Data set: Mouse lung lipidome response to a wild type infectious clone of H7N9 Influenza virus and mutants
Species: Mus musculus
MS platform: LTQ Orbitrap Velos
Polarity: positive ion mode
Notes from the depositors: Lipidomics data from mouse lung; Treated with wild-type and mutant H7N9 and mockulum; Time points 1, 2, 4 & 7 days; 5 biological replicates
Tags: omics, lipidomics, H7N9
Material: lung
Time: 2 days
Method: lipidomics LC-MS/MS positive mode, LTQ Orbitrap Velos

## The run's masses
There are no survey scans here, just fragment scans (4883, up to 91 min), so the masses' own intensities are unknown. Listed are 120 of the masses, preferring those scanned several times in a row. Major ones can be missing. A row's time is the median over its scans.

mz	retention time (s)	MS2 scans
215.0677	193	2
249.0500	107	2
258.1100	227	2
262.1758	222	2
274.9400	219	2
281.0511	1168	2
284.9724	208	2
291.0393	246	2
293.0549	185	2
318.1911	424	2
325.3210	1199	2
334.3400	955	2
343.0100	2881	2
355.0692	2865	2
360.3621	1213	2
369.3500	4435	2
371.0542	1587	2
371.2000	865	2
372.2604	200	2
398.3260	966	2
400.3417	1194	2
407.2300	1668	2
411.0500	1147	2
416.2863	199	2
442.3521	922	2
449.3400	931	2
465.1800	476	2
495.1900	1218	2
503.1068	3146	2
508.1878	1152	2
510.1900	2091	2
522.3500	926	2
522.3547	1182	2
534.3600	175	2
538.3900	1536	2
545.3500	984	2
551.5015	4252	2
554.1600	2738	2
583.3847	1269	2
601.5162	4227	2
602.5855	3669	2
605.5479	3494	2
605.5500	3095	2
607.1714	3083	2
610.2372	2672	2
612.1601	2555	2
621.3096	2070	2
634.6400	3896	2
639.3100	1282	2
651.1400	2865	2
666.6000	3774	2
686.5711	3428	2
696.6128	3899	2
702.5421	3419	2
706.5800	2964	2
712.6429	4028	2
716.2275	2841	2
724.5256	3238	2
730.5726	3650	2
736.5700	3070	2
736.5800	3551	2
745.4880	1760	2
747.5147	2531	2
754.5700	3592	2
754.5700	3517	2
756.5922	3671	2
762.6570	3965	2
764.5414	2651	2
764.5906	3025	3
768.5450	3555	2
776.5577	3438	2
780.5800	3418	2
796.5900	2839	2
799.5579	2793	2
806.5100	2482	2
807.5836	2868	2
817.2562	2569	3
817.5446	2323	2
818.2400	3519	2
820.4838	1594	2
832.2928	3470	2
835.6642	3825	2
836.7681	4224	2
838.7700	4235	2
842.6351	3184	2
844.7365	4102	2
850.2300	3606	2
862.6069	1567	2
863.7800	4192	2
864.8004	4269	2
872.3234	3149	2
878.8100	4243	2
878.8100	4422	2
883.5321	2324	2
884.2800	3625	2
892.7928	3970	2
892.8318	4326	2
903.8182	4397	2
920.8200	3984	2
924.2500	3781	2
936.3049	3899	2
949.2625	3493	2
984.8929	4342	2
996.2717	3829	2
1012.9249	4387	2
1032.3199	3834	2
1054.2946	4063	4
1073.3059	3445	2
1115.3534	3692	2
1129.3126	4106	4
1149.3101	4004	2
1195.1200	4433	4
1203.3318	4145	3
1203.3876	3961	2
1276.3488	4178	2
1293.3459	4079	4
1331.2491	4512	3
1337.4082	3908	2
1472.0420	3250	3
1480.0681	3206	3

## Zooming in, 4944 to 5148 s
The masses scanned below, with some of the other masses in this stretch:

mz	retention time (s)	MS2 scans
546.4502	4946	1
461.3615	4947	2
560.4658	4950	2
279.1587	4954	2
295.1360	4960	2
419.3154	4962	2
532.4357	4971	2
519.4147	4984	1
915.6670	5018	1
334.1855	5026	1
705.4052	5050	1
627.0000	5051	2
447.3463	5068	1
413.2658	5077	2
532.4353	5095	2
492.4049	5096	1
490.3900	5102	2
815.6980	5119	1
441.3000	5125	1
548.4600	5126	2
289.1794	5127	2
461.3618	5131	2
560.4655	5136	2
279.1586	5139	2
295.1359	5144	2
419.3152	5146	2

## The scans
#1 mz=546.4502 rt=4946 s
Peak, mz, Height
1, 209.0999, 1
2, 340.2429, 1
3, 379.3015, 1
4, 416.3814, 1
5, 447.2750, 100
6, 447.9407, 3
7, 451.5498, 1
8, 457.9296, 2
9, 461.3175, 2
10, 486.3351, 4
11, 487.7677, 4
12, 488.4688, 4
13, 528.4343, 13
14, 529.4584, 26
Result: Tentative composition C34H60NO4+. This scan alone may not settle the call. Some main peaks are unassigned, so the spectrum may be mixed.

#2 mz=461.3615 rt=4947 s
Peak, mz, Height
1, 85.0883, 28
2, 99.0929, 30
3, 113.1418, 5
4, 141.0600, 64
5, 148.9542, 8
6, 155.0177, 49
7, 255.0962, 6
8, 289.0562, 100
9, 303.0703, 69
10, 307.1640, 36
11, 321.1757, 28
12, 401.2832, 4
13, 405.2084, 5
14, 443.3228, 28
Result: Ion formula C29H49O4+; adduct and structure open. This scan alone may not settle the call. Some main peaks are unassigned, so the spectrum may be mixed.

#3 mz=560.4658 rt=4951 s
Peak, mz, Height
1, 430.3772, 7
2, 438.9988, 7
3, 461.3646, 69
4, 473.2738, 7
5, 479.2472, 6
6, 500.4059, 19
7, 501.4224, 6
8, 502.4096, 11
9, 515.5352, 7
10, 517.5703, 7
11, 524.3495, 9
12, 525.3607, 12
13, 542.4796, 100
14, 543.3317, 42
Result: Ion formula C35H62NO4+; adduct and structure open. This scan alone may not settle the call.

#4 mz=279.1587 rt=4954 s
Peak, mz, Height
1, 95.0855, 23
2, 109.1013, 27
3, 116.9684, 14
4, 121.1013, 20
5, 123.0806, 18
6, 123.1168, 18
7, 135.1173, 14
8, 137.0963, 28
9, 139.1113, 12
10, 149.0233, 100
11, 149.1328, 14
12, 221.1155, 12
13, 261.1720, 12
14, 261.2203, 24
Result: Ion C16H23O4+, likely [M+H]+ of C16H22O4; structure open. Estimated probability 0.96.
Peak formulas, by exact mass:
149.1328 C11H17+
149.0233 C8H5O3+
139.1113 C9H15O+
137.0963 C9H13O+
135.1173 C10H15+
123.1168 C9H15+
123.0806 C8H11O+
121.1013 C9H13+
109.1013 C8H13+
95.0855 C7H11+
Ranked candidates for C16H22O4 [M+H]+:
Dibutyl phthalate, CCCCOC(=O)c1ccccc1C(=O)OCCCC: 0.12
Diisobutyl phthalate, CC(C)COC(=O)c1ccccc1C(=O)OCC(C)C: 0.04
not listed: 0.84

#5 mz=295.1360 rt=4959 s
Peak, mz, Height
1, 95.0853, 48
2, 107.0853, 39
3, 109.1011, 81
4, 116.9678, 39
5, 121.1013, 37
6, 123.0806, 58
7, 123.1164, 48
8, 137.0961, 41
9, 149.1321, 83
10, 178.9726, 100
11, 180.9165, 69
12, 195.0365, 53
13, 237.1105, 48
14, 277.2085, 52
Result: Small ions: 149.1321 C11H17+, 137.0961 C9H13O+, 123.1164 C9H15+, 123.0806 C8H11O+, 121.1013 C9H13+, 109.1011 C8H13+, 107.0853 C8H11+, 95.0853 C7H11+.

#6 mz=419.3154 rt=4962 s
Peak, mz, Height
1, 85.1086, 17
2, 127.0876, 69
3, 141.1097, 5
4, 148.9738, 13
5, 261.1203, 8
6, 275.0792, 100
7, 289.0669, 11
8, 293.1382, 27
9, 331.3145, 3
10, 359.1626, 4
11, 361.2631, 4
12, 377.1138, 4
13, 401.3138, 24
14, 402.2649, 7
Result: Ion formula C26H43O4+; adduct and structure open. This scan alone may not settle the call. Some main peaks are unassigned, so the spectrum may be mixed.

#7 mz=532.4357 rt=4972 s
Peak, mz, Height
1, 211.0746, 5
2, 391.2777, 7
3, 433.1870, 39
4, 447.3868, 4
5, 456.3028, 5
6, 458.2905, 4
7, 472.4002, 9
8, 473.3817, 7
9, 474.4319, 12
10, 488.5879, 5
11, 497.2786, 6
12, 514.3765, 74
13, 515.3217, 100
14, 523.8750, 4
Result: Tentative composition C33H58NO4+. This scan alone may not settle the call. Some main peaks are unassigned, so the spectrum may be mixed.

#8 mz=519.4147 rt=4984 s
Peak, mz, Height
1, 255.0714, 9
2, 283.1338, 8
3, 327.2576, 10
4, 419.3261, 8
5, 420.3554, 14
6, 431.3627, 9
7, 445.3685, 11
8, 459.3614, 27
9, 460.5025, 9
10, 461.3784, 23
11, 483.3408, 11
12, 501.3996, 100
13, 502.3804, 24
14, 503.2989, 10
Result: Tentative composition C31H55N2O4+.

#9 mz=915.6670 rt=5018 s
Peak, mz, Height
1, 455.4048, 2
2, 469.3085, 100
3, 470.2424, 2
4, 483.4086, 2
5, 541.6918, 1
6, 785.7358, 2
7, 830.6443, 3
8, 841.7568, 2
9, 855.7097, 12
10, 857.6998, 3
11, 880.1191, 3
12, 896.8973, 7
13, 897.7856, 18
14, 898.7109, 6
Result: Tentative composition C56H92NaO8+. Estimated probability 0.54.

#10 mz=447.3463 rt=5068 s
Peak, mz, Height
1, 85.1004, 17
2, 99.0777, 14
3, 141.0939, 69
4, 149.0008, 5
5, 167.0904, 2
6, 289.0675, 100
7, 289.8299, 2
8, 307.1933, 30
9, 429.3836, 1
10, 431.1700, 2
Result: Tentative composition C28H47O4+. Some main peaks are unassigned, so the spectrum may be mixed.

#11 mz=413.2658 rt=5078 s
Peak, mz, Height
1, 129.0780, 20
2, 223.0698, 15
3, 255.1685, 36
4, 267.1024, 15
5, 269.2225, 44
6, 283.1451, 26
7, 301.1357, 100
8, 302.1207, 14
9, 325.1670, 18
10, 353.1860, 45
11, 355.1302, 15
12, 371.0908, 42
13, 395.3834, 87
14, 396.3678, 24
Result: Tentative composition C24H38NaO4+.

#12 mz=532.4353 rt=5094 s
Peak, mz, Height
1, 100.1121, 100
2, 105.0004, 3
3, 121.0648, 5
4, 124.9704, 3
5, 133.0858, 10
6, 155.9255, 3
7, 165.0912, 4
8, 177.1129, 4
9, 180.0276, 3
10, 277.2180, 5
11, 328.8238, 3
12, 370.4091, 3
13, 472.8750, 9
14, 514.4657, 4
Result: Tentative composition C33H58NO4+. This scan alone may not settle the call. Estimated probability 0.76.
Peak formulas, by exact mass:
165.0912 C10H13O2+
121.0648 C8H9O+
100.1121 C6H14N+

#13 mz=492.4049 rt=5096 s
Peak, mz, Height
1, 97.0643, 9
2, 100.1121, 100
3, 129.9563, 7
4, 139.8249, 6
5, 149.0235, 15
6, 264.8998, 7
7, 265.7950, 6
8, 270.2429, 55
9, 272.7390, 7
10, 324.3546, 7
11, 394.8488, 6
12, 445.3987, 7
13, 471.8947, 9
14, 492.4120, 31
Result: Candidate ion formulas, none certain: C30H54NO4+ 0.55. The first would be C30H53NO4 as [M+H]+. Assuming C30H54NO4+: peaks explained: 270.2429 C16H32NO2+, 149.0235 C8H5O3+, 100.1121 C6H14N+, 97.0643 C6H9O+.

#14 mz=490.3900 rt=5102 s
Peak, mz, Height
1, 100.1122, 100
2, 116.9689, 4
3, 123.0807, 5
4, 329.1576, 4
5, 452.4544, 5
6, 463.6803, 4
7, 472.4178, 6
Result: Tentative composition C30H52NO4+. This scan alone may not settle the call. Estimated probability 0.71.
Peak formulas, by exact mass:
123.0807 C8H11O+
100.1122 C6H14N+

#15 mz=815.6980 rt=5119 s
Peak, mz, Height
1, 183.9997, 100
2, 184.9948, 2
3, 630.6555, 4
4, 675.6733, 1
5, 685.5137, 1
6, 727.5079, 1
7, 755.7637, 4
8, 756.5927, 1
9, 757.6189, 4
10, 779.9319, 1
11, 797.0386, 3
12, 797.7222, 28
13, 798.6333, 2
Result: Tentative composition C47H96N2O6P+. This scan alone may not settle the call. Estimated probability 0.82.
Peak formulas, by exact mass:
757.6189 C43H86N2O6P+
183.9997 C3H7NO6P+

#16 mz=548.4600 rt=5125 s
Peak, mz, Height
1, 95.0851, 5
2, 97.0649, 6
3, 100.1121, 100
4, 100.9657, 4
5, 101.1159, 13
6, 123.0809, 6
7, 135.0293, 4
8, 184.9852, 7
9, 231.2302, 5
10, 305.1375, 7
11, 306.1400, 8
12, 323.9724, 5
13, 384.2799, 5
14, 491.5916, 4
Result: Small ions: 123.0809 C8H11O+, 100.1121 C6H14N+, 97.0649 C6H9O+, 95.0851 C7H11+.

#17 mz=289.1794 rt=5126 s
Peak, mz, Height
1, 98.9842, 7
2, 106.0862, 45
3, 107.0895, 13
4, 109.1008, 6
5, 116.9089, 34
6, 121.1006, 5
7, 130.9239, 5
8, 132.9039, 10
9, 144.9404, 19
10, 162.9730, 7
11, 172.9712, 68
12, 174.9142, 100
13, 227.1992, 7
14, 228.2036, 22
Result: Tentative composition C18H25O3+. The call may need more than this one scan. Some main peaks are unassigned, so the spectrum may be mixed.

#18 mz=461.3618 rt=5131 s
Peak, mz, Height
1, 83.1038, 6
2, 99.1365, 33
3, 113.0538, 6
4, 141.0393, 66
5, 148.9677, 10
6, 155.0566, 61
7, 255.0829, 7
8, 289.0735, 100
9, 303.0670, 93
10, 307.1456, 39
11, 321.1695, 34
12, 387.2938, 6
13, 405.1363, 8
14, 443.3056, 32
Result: Ion formula C29H49O4+; adduct and structure open. This scan alone may not settle the call. Some main peaks are unassigned, so the spectrum may be mixed.

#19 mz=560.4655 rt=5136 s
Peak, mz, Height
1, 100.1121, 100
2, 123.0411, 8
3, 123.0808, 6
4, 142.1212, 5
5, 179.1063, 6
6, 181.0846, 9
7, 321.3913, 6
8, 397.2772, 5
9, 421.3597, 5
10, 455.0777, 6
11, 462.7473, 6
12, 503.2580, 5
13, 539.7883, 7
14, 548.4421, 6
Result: Tentative composition C35H62NO4+. This scan alone may not settle the call. Estimated probability 0.74.
Peak formulas, by exact mass:
179.1063 C11H15O2+
123.0808 C8H11O+
100.1121 C6H14N+

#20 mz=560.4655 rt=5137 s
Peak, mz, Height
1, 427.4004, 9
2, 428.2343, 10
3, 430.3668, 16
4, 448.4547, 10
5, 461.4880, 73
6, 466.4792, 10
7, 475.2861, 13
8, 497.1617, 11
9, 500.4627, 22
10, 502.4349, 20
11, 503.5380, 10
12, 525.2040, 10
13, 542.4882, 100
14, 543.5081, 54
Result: Tentative composition C35H62NO4+. This scan alone may not settle the call. Some main peaks are unassigned, so the spectrum may be mixed.

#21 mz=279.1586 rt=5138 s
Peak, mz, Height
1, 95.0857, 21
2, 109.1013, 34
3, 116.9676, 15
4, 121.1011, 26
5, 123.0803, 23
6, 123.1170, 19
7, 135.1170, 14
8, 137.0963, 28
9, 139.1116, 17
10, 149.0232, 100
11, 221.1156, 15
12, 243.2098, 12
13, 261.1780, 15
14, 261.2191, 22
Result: Ion C16H23O4+, likely [M+H]+ of C16H22O4; structure open. Estimated probability 0.83.
Peak formulas, by exact mass:
149.0232 C8H5O3+
139.1116 C9H15O+
137.0963 C9H13O+
135.1170 C10H15+
123.1170 C9H15+
123.0803 C8H11O+
121.1011 C9H13+
109.1013 C8H13+
95.0857 C7H11+
Ranked candidates for C16H22O4 [M+H]+:
Dibutyl phthalate, CCCCOC(=O)c1ccccc1C(=O)OCCCC: 0.07
Octyl hydrogen phthalate, CCCCCCCCOC(=O)c1ccccc1C(=O)O: 0.03
not listed: 0.90

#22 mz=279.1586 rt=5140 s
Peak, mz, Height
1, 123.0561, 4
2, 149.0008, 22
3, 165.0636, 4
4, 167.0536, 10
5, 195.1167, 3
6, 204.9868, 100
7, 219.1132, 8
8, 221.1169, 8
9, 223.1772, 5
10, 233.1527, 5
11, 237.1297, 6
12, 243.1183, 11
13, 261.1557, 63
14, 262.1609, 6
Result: Ion formula C16H23O4+; adduct and structure open. This scan alone may not settle the call. Some main peaks are unassigned, so the spectrum may be mixed.

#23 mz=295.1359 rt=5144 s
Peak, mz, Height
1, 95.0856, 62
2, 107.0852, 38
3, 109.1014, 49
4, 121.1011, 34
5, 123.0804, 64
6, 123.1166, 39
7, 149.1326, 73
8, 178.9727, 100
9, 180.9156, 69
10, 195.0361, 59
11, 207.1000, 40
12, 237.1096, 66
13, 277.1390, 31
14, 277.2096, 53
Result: Likely siloxane background ion. This scan alone may not settle the call. Estimated probability 0.93.

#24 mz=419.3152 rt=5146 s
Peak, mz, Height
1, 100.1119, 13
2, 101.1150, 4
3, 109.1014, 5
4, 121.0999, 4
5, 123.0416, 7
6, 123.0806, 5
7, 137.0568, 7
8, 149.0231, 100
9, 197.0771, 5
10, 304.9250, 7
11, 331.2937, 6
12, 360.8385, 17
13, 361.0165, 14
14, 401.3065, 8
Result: [M+H]+ of C26H42O4; a weak lead is Diisononyl phthalate, CC(C)CCCCCCOC(=O)c1ccccc1C(=O)OCCCCCCC(C)C or something close to it. Estimated probability 0.55.
Peak formulas, by exact mass:
401.3065 C26H41O3+
149.0231 C8H5O3+
123.0806 C8H11O+
109.1014 C8H13+
Ranked candidates for C26H42O4 [M+H]+:
Diisononyl phthalate, CC(C)CCCCCCOC(=O)c1ccccc1C(=O)OCCCCCCC(C)C: 0.49
not listed: 0.51

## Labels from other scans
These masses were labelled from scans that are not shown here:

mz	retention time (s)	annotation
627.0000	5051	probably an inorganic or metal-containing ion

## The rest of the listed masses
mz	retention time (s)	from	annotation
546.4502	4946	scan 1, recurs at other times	tentatively C34H60NO4+ (the spectrum may be mixed) (perhaps background, or a peak's tail)
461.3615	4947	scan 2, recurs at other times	probably C29H49O4+ (the spectrum may be mixed) (perhaps background, or a peak's tail)
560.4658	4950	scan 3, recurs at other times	probably C35H62NO4+ (perhaps background, or a peak's tail)
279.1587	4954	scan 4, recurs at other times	probably C16H22O4 [M+H]+ (perhaps background, or a peak's tail)
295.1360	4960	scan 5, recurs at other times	unlabelled (perhaps background, or a peak's tail)
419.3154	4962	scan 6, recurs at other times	probably C26H43O4+ (the spectrum may be mixed) (perhaps background, or a peak's tail)
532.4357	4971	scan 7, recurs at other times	tentatively C33H58NO4+ (the spectrum may be mixed) (perhaps background, or a peak's tail)
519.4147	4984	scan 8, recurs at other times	tentatively C31H55N2O4+ (perhaps background, or a peak's tail)
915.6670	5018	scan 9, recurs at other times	tentatively C56H92NaO8+ (perhaps background, or a peak's tail)
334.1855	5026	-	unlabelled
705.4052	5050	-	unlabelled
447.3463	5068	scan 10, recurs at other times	tentatively C28H47O4+ (the spectrum may be mixed) (perhaps background, or a peak's tail)
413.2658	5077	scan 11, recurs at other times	tentatively C24H38NaO4+ (perhaps background, or a peak's tail)
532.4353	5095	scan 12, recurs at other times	tentatively C33H58NO4+ (perhaps background, or a peak's tail)
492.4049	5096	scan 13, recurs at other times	unlabelled (perhaps background, or a peak's tail)
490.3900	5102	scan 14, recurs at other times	tentatively C30H52NO4+ (perhaps background, or a peak's tail)
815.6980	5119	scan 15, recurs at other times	tentatively C47H96N2O6P+ (perhaps background, or a peak's tail)
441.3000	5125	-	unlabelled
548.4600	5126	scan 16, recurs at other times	unlabelled (perhaps background, or a peak's tail)
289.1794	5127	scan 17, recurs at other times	tentatively C18H25O3+ (the spectrum may be mixed) (perhaps background, or a peak's tail)
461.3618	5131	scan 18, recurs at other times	probably C29H49O4+ (the spectrum may be mixed) (perhaps background, or a peak's tail)
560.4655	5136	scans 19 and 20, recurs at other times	tentatively C35H62NO4+ (perhaps background, or a peak's tail)
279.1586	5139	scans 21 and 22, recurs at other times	probably C16H22O4 [M+H]+ (perhaps background, or a peak's tail)
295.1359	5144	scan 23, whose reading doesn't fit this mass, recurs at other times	unlabelled (perhaps background, or a peak's tail)
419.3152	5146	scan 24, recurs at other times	tentatively Diisononyl phthalate or an isomer, C26H42O4 [M+H]+, usually a lab contaminant (perhaps background, or a peak's tail)